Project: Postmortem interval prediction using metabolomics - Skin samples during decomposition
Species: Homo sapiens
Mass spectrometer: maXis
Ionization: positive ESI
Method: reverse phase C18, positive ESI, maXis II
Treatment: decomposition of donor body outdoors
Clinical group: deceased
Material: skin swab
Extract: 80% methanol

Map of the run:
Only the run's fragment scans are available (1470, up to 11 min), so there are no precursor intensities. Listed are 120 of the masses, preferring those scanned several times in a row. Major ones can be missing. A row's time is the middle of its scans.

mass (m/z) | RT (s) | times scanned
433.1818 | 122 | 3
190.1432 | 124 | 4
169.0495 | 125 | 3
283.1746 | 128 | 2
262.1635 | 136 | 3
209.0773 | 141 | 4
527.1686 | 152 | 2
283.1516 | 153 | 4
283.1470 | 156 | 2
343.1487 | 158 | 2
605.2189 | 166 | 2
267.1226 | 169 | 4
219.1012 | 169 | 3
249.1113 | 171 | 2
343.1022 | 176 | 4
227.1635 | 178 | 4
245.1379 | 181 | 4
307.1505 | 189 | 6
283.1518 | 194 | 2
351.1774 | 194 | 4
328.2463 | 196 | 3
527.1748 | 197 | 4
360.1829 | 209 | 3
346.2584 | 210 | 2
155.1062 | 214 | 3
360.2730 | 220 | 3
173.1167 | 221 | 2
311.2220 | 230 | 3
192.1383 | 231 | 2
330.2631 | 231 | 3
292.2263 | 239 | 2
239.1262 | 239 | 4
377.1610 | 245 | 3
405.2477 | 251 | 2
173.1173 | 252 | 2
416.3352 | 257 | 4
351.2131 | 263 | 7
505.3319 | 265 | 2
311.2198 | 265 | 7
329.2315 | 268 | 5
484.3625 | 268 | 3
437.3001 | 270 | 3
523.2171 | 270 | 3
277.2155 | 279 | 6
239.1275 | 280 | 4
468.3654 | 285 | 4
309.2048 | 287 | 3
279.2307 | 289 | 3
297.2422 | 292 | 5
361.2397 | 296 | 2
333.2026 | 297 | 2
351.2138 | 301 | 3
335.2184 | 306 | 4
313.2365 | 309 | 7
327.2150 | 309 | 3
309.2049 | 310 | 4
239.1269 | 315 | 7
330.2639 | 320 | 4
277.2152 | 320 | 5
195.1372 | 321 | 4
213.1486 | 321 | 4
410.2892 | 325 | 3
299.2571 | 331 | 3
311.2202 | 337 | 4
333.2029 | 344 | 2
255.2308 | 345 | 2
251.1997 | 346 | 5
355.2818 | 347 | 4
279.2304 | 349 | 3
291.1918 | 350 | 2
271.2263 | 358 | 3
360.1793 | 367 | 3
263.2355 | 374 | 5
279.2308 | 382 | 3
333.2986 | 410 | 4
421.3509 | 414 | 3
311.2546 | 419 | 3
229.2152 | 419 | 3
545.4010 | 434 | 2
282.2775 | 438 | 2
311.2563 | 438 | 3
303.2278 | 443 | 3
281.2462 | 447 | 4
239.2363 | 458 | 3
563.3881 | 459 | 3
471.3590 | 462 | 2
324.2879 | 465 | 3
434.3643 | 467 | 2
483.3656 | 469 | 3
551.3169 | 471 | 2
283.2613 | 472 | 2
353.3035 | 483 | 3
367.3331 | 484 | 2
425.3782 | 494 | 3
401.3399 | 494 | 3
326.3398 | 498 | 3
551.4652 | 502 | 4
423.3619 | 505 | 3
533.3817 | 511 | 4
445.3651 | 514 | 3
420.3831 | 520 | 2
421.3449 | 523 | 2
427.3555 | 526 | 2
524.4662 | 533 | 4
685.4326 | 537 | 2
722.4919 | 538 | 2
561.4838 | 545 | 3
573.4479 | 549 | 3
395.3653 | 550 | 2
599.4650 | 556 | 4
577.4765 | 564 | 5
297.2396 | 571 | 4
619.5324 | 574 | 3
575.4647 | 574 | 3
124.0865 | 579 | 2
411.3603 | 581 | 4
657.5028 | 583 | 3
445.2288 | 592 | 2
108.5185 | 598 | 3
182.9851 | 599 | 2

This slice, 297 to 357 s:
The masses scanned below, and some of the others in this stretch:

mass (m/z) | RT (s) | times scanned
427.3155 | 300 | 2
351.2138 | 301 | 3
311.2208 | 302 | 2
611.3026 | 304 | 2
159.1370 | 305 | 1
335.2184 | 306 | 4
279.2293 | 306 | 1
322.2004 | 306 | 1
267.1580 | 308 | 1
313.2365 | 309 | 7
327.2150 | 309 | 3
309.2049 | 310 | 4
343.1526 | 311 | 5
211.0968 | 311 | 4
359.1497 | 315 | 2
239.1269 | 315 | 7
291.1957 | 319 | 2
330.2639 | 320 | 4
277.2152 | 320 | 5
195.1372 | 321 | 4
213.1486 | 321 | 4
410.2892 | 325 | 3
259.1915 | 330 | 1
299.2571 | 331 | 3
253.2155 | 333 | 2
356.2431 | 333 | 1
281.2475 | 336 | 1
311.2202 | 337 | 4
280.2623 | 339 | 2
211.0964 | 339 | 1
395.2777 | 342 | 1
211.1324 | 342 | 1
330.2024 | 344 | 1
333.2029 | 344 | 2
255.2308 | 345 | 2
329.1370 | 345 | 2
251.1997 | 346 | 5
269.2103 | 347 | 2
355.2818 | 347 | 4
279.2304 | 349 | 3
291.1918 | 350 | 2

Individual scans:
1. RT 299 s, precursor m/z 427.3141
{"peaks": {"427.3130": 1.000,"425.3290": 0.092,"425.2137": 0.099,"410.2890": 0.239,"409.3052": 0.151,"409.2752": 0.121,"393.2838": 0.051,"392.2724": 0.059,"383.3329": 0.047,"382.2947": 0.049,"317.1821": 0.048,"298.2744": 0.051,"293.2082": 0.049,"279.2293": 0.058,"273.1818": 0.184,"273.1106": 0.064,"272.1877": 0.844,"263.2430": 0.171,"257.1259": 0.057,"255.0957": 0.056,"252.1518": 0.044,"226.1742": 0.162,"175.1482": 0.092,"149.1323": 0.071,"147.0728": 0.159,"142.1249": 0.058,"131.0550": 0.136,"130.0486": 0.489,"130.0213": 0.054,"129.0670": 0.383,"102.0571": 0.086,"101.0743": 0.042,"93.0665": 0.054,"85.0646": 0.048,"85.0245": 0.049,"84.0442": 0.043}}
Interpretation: Ion formula probably C23H43N2O5+.
Fragment ions: m/z 427.3130 C23H43N2O5+ precursor | m/z 410.2890 C23H40NO5+ (loss of NH3) | m/z 409.3052 C23H41N2O4+ (loss of H2O) | m/z 382.2947 C22H40NO4+ (loss of CH3NO) | m/z 298.2744 C18H36NO2+ | m/z 273.1818 C13H25N2O4+ | m/z 272.1877 C14H26NO4+ | m/z 175.1482 C13H19+ | m/z 149.1323 C11H17+ | m/z 130.0486 C5H8NO3+ | m/z 129.0670 C5H9N2O2+ | m/z 93.0665 C2H9N2O2+ | m/z 85.0646 C5H9O+ | m/z 84.0442 C4H6NO+

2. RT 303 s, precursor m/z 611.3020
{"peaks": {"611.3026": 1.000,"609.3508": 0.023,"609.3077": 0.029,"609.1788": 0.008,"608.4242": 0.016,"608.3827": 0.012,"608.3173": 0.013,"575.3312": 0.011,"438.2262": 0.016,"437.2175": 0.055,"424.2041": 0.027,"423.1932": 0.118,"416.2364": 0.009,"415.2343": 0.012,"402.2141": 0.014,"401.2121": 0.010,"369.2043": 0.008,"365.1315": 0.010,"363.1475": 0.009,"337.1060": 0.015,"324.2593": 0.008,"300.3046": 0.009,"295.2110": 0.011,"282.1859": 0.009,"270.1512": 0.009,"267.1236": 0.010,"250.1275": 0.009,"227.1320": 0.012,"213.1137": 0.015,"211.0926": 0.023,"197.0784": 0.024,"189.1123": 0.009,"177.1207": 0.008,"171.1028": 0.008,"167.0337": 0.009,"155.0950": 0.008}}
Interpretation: The ion is C29H48NaO12+. This ion alone may not settle the call.

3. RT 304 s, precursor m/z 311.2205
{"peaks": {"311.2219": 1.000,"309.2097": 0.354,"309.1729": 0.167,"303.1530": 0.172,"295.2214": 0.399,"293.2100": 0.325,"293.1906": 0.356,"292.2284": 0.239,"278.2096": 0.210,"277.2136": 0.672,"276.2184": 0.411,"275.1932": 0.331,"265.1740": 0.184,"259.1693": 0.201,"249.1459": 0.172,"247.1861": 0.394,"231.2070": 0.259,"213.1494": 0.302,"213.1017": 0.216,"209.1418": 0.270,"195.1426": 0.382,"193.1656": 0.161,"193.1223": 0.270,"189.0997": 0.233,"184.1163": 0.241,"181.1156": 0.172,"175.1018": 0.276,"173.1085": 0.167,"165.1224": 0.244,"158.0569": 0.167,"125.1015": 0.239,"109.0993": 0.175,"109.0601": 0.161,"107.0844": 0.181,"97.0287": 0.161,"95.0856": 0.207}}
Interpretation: Ion formula probably C18H31O4+. A better scan would help confirm this. Much of the strong signal is not assigned to this ion.

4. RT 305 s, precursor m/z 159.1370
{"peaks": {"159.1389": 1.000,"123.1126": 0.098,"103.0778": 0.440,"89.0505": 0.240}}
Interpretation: The ion is C9H19O2+. A better scan would help confirm this.

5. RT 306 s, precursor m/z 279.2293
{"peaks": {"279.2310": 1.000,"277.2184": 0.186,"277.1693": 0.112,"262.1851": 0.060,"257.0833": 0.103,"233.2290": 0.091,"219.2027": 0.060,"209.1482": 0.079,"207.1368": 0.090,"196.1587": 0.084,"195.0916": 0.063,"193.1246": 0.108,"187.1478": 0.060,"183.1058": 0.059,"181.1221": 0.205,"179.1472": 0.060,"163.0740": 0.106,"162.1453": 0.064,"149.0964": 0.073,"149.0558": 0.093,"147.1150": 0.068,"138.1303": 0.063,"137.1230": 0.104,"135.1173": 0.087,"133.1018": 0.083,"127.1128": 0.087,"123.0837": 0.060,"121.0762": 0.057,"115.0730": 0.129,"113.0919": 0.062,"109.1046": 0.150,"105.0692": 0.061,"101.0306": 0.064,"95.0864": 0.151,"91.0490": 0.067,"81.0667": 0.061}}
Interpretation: Ion formula probably C18H31O2+. A better scan would help confirm this.

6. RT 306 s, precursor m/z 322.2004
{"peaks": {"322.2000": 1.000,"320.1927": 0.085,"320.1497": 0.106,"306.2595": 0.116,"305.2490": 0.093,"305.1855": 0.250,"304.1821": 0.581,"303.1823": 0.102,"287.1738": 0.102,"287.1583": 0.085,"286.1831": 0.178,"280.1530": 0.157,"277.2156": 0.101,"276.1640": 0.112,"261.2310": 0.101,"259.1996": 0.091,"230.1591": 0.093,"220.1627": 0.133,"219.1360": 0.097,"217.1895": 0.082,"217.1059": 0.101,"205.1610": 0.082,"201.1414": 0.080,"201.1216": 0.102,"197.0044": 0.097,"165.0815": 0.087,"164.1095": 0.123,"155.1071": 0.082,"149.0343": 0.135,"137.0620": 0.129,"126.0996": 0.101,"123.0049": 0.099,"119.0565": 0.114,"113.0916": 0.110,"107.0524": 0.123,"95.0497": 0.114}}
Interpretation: Ion formula probably C18H28NO4+. A better scan would help confirm this. Much of the strong signal is not assigned to this ion.

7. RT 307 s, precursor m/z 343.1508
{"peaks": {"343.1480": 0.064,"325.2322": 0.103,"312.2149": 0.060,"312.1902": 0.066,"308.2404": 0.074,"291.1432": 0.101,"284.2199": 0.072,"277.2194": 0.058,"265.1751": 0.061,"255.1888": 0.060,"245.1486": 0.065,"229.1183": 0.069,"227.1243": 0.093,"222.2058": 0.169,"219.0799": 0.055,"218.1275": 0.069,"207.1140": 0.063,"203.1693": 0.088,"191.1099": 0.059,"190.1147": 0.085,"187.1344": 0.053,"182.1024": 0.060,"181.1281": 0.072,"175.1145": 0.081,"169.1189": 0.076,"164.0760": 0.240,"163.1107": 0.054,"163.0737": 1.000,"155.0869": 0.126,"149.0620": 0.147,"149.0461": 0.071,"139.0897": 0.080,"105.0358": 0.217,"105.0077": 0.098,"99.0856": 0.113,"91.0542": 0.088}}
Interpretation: [M+H]+ of C20H22O5; a weak lead is Di(propylene glycol) dibenzoate, CC(COCC(C)OC(=O)c1ccccc1)OC(=O)c1ccccc1 or something close to it.
Fragment ions: m/z 163.1107 C11H15O+ | m/z 163.0737 C10H11O2+ | m/z 155.0869 C12H11+ | m/z 149.0461 C5H9O5+ | m/z 91.0542 C7H7+
Ranked candidates for C20H22O5 [M+H]+: Di(propylene glycol) dibenzoate, CC(COCC(C)OC(=O)c1ccccc1)OC(=O)c1ccccc1 (0.43) | not listed (0.57)

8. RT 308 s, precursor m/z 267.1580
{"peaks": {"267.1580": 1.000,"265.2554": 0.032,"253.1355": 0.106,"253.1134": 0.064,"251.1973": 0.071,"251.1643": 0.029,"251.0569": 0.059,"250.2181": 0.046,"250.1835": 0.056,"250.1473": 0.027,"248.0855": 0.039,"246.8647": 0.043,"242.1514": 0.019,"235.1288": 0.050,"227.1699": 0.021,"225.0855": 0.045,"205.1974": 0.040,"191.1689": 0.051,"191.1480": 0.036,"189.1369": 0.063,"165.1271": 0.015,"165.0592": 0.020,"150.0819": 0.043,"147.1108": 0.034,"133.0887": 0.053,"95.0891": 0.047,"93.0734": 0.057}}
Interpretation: Ion formula probably C15H23O4+. A better scan would help confirm this.

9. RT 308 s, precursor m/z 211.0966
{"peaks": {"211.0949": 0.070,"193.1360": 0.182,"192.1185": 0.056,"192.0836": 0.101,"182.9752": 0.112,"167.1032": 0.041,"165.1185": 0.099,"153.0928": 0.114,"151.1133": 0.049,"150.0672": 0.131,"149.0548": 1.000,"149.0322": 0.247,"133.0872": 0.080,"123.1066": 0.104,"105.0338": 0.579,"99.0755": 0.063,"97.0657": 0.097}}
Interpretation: The ion is C11H15O4+. A better scan would help confirm this. Much of the strong signal is not assigned to this ion.

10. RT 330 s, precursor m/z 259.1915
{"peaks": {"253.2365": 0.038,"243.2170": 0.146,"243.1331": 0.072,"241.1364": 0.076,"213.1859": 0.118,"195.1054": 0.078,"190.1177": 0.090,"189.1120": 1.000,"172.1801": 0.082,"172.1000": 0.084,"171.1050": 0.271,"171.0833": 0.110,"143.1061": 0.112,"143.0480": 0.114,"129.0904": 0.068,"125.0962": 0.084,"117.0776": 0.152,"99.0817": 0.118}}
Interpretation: Mass differences fit CH2O2 to 213.1859. Small ions: 172.1801 C9H22N3+. Formula candidates: C14H27O4+, score 0.32; C15H23N4+, score 0.08. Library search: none.

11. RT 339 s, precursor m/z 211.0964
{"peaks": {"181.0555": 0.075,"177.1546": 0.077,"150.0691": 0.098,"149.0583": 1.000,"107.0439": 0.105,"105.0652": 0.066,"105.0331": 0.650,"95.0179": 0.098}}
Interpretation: Likely 2-(2-Hydroxyethoxy)ethyl benzoate, O=C(OCCOCCO)c1ccccc1 (C11H14O4, [M+H]+). A better scan would help confirm this.
Fragment ions: m/z 149.0583 C9H9O2+ (*CCOC(=O)c1ccccc1) | m/z 105.0331 C7H5O+ benzoyl
Ranked candidates for C11H14O4 [M+H]+: 2-(2-Hydroxyethoxy)ethyl benzoate, O=C(OCCOCCO)c1ccccc1 (0.77) | not listed (0.23)

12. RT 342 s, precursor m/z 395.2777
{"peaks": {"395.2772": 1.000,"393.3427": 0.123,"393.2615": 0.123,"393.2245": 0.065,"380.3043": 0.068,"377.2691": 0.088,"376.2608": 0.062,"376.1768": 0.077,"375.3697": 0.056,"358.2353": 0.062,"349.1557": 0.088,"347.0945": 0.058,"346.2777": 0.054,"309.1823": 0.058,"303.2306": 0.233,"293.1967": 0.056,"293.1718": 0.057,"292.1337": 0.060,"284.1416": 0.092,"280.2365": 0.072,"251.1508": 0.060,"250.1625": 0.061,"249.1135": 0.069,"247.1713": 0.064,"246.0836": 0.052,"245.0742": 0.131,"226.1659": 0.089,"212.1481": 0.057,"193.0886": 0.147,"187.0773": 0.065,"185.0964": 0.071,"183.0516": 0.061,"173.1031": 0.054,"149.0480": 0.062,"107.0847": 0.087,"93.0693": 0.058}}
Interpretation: Ion formula probably C23H39O5+.

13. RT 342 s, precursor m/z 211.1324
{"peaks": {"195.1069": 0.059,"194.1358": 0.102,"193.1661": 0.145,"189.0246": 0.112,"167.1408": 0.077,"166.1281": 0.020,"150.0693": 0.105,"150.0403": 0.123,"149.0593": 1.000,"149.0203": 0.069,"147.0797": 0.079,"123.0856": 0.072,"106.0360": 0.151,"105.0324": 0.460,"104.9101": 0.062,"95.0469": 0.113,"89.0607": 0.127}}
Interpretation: C12H19O3+; most likely C12H18O3 as [M+H]+. No structure assigned. A better scan would help confirm this.
Fragment ions: m/z 149.0593 C9H9O2+ | m/z 147.0797 C10H11O+ | m/z 105.0324 C7H5O+

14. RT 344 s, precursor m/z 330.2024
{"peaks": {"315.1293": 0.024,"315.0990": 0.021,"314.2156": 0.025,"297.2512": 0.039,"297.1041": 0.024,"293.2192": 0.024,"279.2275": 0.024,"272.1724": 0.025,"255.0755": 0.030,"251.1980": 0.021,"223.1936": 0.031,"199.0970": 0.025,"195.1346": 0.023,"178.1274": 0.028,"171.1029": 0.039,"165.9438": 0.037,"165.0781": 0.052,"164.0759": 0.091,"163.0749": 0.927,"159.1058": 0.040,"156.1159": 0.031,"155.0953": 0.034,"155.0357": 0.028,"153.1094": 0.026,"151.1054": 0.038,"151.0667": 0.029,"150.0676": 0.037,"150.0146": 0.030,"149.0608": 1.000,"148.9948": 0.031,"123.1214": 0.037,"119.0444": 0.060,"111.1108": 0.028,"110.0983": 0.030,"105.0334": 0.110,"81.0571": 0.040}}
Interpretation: Ion formula probably C20H28NO3+. A better scan would help confirm this.
Fragment ions: m/z 163.0749 C10H11O2+ | m/z 149.0608 C9H9O2+ | m/z 105.0334 C7H5O+

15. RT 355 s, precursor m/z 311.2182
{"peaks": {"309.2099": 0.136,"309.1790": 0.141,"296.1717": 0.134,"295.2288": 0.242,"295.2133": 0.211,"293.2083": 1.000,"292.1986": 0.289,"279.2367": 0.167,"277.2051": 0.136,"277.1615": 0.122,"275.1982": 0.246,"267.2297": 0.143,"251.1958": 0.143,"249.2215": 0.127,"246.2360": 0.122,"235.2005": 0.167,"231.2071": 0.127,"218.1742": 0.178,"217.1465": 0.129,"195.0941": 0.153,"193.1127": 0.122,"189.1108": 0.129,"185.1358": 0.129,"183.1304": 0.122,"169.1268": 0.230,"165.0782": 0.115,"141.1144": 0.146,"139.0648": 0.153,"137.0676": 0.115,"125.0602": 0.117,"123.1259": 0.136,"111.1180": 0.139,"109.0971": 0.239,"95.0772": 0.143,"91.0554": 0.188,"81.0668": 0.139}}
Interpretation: The ion is C18H31O4+. A better scan would help confirm this. Much of the strong signal is not assigned to this ion.

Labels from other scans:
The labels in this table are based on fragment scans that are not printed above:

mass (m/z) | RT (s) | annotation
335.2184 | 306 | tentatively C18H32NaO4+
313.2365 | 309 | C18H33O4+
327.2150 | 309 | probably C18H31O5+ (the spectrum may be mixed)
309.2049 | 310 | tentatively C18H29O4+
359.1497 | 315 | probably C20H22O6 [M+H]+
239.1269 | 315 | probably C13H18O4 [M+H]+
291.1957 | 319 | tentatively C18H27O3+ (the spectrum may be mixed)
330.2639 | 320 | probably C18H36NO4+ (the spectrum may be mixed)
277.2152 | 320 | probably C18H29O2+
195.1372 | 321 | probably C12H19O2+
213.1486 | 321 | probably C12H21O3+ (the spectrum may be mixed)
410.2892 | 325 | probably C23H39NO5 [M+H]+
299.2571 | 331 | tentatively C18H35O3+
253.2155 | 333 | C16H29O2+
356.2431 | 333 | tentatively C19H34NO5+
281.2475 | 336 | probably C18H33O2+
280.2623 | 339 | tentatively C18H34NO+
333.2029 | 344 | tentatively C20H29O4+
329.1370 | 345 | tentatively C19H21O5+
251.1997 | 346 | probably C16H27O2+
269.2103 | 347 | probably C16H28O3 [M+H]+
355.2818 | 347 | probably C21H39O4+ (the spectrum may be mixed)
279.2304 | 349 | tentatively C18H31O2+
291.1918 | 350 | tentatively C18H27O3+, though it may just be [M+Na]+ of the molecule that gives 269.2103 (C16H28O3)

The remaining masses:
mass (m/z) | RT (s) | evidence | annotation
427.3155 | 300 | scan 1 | tentatively C23H43N2O5+
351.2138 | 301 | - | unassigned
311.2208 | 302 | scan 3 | tentatively C18H31O4+ (the spectrum may be mixed)
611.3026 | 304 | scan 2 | probably C29H48NaO12+
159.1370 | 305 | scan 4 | probably C9H19O2+
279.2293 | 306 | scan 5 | tentatively C18H31O2+
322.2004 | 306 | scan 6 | tentatively C18H28NO4+ (the spectrum may be mixed)
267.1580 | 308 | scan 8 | tentatively C15H23O4+
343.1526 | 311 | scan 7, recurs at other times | tentatively Di(propylene glycol) dibenzoate or an isomer, C20H22O5 [M+H]+, usually a lab contaminant (perhaps background, or a peak's tail)
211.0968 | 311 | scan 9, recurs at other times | probably C11H15O4+ (the spectrum may be mixed) (perhaps background, or a peak's tail)
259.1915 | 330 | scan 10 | unassigned
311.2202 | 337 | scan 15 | probably C18H31O4+ (the spectrum may be mixed)
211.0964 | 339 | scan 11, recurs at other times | likely 2-(2-Hydroxyethoxy)ethyl benzoate, C11H14O4 [M+H]+, usually a lab contaminant (perhaps background, or a peak's tail)
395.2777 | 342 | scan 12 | tentatively C23H39O5+
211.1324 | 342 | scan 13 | probably C12H18O3 [M+H]+
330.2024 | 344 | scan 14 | tentatively C20H28NO3+
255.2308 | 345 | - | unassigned